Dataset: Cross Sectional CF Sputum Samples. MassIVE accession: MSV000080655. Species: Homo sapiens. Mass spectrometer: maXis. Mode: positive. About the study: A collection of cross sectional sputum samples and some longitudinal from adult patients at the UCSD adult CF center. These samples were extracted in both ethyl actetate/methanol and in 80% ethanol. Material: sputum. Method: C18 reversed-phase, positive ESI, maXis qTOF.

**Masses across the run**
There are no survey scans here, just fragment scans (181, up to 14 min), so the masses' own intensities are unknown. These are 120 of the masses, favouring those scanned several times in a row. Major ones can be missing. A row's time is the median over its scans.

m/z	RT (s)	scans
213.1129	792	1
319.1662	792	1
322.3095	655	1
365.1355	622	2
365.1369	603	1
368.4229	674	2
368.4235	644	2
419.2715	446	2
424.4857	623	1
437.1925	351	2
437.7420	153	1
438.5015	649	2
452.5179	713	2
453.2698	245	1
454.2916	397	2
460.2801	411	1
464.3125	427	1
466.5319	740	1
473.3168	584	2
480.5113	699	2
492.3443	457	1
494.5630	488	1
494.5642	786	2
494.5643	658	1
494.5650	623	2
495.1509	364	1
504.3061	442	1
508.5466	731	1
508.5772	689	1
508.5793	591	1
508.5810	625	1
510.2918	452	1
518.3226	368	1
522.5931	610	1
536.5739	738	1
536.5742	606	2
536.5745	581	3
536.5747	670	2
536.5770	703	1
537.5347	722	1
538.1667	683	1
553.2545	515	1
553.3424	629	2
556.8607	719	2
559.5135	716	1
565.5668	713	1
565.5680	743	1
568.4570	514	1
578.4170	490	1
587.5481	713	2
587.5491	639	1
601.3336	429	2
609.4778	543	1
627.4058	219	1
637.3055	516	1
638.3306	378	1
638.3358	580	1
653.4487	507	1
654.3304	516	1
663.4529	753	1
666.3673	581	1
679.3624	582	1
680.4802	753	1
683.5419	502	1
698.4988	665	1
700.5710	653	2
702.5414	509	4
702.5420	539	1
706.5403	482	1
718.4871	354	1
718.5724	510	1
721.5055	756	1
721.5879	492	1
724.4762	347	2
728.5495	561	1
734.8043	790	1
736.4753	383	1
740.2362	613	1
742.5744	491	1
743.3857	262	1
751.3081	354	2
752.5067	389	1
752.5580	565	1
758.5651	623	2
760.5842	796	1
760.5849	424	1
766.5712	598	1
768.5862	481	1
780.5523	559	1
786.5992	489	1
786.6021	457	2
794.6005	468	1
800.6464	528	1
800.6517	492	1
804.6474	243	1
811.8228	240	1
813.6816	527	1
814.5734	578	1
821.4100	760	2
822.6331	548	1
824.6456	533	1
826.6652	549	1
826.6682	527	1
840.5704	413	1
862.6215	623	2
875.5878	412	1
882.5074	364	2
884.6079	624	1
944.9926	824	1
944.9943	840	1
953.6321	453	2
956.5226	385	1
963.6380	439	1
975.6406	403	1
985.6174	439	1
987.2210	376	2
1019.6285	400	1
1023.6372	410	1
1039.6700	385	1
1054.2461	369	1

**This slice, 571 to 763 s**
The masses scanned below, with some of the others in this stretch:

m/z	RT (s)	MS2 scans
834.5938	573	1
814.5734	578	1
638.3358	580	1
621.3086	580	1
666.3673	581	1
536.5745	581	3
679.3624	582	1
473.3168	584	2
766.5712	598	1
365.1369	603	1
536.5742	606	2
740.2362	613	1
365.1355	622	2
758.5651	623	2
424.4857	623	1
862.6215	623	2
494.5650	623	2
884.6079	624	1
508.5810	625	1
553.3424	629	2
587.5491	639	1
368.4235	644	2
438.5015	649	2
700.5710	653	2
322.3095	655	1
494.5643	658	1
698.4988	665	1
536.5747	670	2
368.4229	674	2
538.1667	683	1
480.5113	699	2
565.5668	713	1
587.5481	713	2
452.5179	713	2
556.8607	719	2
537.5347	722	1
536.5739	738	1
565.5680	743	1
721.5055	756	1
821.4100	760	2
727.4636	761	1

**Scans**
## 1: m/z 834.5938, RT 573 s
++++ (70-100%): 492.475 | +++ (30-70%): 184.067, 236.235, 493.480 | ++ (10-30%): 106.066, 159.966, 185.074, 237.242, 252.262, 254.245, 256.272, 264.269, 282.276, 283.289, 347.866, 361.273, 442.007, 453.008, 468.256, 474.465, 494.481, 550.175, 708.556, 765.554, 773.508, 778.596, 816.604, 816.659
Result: Likely formula C44H83NO13 ([M+H]+, ion C44H84NO13+).

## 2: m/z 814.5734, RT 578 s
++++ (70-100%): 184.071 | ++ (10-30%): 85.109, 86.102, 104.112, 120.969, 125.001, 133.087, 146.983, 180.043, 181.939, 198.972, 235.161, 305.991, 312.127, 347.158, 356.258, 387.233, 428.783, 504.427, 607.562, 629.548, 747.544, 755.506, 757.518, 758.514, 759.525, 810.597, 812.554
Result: Best ion formula, uncertain: C48H81NO7P+. This ion alone may not settle the call.

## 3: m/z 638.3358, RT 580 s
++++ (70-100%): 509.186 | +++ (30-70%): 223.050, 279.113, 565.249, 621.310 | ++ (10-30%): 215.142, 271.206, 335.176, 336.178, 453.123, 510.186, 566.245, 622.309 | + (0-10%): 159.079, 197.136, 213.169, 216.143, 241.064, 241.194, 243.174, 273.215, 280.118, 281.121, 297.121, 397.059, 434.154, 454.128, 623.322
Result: Best ion formula, uncertain: C33H54NO7P2+.
Candidates for C33H50O7P2 [M+NH4]+, with the chance of each:
CC(C)(C)c1ccc(OP2OCC3(CO2)COP(=O)(Oc2ccc(C(C)(C)C)cc2C(C)(C)C)OC3)c(C(C)(C)C)c1 (39%)
something else (61%)
Peaks:
215.142: C15H19O+
223.050: C4H17O6P2+
241.194: C18H25+
243.174: C17H23O+
271.206: C19H27O+
397.059: C17H19O7P2+
453.123: C21H27O7P2+ loss of C12H27N
509.186: C25H35O7P2+ loss of C8H19N
565.249: C29H43O7P2+ loss of C4H11N
566.245: C28H42NO7P2+ loss of C5H12
621.310: C33H51O7P2+ loss of NH3
622.309: C32H50NO7P2+ loss of CH4

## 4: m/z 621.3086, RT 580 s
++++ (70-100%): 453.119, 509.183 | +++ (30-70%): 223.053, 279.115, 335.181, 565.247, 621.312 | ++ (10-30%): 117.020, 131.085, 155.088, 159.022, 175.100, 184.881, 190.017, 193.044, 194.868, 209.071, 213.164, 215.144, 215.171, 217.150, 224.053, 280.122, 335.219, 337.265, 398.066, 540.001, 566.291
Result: Likely formula C33H50O7P2 ([M+H]+, ion C33H51O7P2+). This scan alone may not settle the call.
Candidates for C33H50O7P2 [M+H]+, with the chance of each:
CC(C)(C)c1ccc(OP2OCC3(CO2)COP(=O)(Oc2ccc(C(C)(C)C)cc2C(C)(C)C)OC3)c(C(C)(C)C)c1 (29%)
CC(C)(C)c1ccc(OP2(=O)OCC3(CO2)COP(=O)(c2ccc(C(C)(C)C)cc2C(C)(C)C)OC3)c(C(C)(C)C)c1 (in silico) (3%)
something else (68%)
Peaks:
131.085: C10H11+
213.164: C16H21+
215.144: C15H19O+
335.181: C26H23+
398.066: C17H20O7P2+•
509.183: C25H35O7P2+ loss of C8H16
565.247: C29H43O7P2+ loss of C4H8
566.291: C30H48O6P2+•
621.312: precursor

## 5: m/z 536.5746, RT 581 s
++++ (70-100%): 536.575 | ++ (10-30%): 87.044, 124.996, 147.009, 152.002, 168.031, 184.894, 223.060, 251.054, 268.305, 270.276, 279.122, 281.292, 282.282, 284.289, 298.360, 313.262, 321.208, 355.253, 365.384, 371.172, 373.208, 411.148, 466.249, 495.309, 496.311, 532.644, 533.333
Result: Best ion formula, uncertain: C36H74NO+. This scan alone may not settle the call. Much of the strong signal is not assigned to this ion.

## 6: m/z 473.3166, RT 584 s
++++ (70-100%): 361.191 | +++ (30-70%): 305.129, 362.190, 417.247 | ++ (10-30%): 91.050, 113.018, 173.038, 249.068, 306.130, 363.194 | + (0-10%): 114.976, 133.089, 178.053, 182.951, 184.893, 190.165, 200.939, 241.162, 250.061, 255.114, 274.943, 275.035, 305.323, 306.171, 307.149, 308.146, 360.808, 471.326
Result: Likely formula C29H45O3P ([M+H]+, ion C29H46O3P+). Class: Benzene and substituted derivatives. This scan alone may not settle the call.
Candidates for C29H45O3P [M+H]+, with the chance of each:
CC(C)(C)c1ccc(OP(C)(=O)Oc2ccc(C(C)(C)C)cc2C(C)(C)C)c(C(C)(C)C)c1 (22%)
bis(2,4-ditert-butylphenyl) methyl phosphite, COP(Oc1ccc(C(C)(C)C)cc1C(C)(C)C)Oc1ccc(C(C)(C)C)cc1C(C)(C)C (12%)
Cc1cc(C(C)(C)C)c(OP(O)Oc2ccc(C(C)(C)C)cc2C(C)(C)C)c(C(C)(C)C)c1 (10%)
something else (56%)
Peaks:
255.114: C13H20O3P+
305.129: C17H22O3P+ loss of C12H24
361.191: C21H30O3P+ loss of C8H16

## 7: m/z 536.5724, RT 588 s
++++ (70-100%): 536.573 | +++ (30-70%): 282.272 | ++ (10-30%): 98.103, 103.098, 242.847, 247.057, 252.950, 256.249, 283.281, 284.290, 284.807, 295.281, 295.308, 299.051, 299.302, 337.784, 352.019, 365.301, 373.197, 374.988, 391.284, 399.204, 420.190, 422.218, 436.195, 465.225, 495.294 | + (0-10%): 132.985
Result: Best ion formula, uncertain: C36H74NO+. This scan alone may not settle the call. Much of the strong signal is not assigned to this ion.

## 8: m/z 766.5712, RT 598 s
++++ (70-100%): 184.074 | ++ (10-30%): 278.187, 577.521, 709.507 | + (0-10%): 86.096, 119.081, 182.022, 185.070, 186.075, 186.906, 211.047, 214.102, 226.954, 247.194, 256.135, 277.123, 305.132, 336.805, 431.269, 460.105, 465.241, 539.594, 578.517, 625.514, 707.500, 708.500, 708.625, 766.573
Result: Best ion formula, uncertain: C44H81NO7P+.
Peaks:
86.096: C5H12N+
182.022: C4H9NO5P+
256.135: C16H18NO2+
277.123: C19H17O2+
278.187: C13H29NO3P+
578.517: C36H68NO4+ loss of C8H13O3P
707.500: C41H72O7P+ loss of C3H9N
708.500: C40H71NO7P+ loss of C4H10
709.507: C40H72NO7P+•
766.573: precursor

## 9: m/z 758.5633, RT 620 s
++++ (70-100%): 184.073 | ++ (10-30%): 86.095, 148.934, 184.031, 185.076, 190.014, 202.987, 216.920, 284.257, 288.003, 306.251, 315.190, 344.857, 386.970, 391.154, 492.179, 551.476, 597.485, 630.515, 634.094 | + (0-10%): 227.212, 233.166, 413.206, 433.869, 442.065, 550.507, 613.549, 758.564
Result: Probably PC 34:2, C42H80NO8P, as [M+H]+. This scan alone may not settle the call.
Peaks:
284.257: C17H34NO2+
413.206: C21H34O6P+
551.476: C31H68O5P+
630.515: C40H71O3P+•
758.564: precursor

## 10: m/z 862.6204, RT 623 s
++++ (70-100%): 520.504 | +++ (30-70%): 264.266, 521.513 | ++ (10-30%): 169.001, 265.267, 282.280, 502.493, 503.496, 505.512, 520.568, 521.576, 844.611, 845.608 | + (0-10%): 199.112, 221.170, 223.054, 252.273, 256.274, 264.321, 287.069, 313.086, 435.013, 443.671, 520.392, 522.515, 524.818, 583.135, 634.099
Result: Ion formula C46H88NO13+; adduct and structure open. This scan alone may not settle the call.

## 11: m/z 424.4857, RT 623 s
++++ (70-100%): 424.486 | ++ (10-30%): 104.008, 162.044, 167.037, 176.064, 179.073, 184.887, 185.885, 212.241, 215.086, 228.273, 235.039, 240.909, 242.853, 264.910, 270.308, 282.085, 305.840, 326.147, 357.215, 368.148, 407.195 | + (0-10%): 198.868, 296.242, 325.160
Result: Best ion formula, uncertain: C29H62N+. This scan alone may not settle the call. Much of the strong signal is not assigned to this ion.

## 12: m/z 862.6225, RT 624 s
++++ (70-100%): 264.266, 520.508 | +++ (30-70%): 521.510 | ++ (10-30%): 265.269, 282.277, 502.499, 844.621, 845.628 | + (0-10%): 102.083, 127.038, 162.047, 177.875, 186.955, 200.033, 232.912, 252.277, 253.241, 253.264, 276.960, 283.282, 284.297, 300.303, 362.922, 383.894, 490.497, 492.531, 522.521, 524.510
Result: Ion formula C46H88NO13+; adduct and structure open. This scan alone may not settle the call.

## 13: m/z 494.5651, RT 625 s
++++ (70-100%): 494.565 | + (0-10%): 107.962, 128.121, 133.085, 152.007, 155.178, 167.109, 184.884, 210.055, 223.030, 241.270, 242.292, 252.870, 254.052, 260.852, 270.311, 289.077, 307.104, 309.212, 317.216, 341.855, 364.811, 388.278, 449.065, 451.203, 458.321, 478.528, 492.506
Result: Best ion formula, uncertain: C34H72N+.

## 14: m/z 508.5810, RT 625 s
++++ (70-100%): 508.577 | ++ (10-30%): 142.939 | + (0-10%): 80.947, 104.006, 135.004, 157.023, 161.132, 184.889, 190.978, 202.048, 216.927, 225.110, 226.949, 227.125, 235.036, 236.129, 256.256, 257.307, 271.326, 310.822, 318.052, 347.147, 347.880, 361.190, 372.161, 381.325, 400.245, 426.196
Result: Best ion formula, uncertain: C35H74N+. This scan alone may not settle the call.

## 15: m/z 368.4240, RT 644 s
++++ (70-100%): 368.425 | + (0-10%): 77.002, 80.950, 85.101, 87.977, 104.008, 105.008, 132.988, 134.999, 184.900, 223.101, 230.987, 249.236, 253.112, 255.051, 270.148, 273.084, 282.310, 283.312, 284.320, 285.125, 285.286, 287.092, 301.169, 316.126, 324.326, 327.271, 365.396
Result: Best ion formula, uncertain: C25H54N+.

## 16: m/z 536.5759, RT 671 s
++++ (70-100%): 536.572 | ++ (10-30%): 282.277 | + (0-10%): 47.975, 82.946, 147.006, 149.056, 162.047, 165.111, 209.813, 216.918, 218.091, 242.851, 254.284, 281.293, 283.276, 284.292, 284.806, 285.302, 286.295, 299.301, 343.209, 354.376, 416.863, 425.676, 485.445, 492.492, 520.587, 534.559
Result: Best ion formula, uncertain: C36H74NO+.

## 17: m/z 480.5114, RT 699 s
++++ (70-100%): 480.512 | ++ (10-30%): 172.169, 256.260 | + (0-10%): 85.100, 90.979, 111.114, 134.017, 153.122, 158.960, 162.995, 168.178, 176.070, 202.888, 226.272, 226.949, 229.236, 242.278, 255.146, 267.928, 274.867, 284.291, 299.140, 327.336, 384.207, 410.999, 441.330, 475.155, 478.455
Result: Best ion formula, uncertain: C32H66NO+. This scan alone may not settle the call.

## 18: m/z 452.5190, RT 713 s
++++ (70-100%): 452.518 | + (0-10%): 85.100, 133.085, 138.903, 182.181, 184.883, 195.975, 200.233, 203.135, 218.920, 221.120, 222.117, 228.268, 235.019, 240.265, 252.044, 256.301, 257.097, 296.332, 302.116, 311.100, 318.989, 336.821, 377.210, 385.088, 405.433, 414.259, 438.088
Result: Best ion formula, uncertain: C31H66N+.

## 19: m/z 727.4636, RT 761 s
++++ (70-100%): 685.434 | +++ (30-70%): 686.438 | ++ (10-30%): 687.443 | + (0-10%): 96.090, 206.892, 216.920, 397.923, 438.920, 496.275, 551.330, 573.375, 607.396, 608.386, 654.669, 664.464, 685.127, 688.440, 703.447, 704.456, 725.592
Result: Best ion formula, uncertain: C41H69NaO7P+. This ion alone may not settle the call. Much of the strong signal is not assigned to this ion.

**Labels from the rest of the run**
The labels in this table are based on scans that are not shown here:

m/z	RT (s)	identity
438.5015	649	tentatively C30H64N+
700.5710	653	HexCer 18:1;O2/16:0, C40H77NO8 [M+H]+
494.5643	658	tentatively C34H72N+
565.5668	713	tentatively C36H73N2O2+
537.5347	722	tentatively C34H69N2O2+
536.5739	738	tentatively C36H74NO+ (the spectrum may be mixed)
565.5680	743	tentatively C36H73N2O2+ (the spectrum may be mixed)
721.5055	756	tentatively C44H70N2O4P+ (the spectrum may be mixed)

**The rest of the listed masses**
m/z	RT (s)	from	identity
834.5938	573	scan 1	probably C44H83NO13 [M+H]+
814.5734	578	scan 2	tentatively C48H81NO7P+
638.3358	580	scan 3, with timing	probably [M+NH4]+ of the molecule that gives 621.3086 (C33H50O7P2)
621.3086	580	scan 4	probably C33H50O7P2 [M+H]+
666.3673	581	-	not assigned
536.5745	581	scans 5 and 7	tentatively C36H74NO+ (the spectrum may be mixed)
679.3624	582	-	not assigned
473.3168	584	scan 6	probably C29H45O3P [M+H]+
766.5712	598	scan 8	tentatively C44H81NO7P+
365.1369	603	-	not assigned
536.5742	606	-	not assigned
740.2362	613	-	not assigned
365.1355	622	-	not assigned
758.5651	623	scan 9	likely PC 34:2, C42H80NO8P [M+H]+
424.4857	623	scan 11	tentatively C29H62N+ (the spectrum may be mixed)
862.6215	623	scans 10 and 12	probably C46H88NO13+
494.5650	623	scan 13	tentatively C34H72N+
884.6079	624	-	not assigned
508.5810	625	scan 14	tentatively C35H74N+
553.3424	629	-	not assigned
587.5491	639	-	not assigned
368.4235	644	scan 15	tentatively C25H54N+
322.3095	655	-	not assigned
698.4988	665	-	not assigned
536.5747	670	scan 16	tentatively C36H74NO+
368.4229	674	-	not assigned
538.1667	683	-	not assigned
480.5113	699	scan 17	tentatively C32H66NO+
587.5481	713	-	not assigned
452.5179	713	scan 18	tentatively C31H66N+
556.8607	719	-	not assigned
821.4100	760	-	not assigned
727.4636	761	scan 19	tentatively C41H69NaO7P+ (the spectrum may be mixed)

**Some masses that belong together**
- At 580 s, 2 masses probably come from one molecule, C33H50O7P2: 621.3086 [M+H]+ and 638.3358 [M+NH4]+.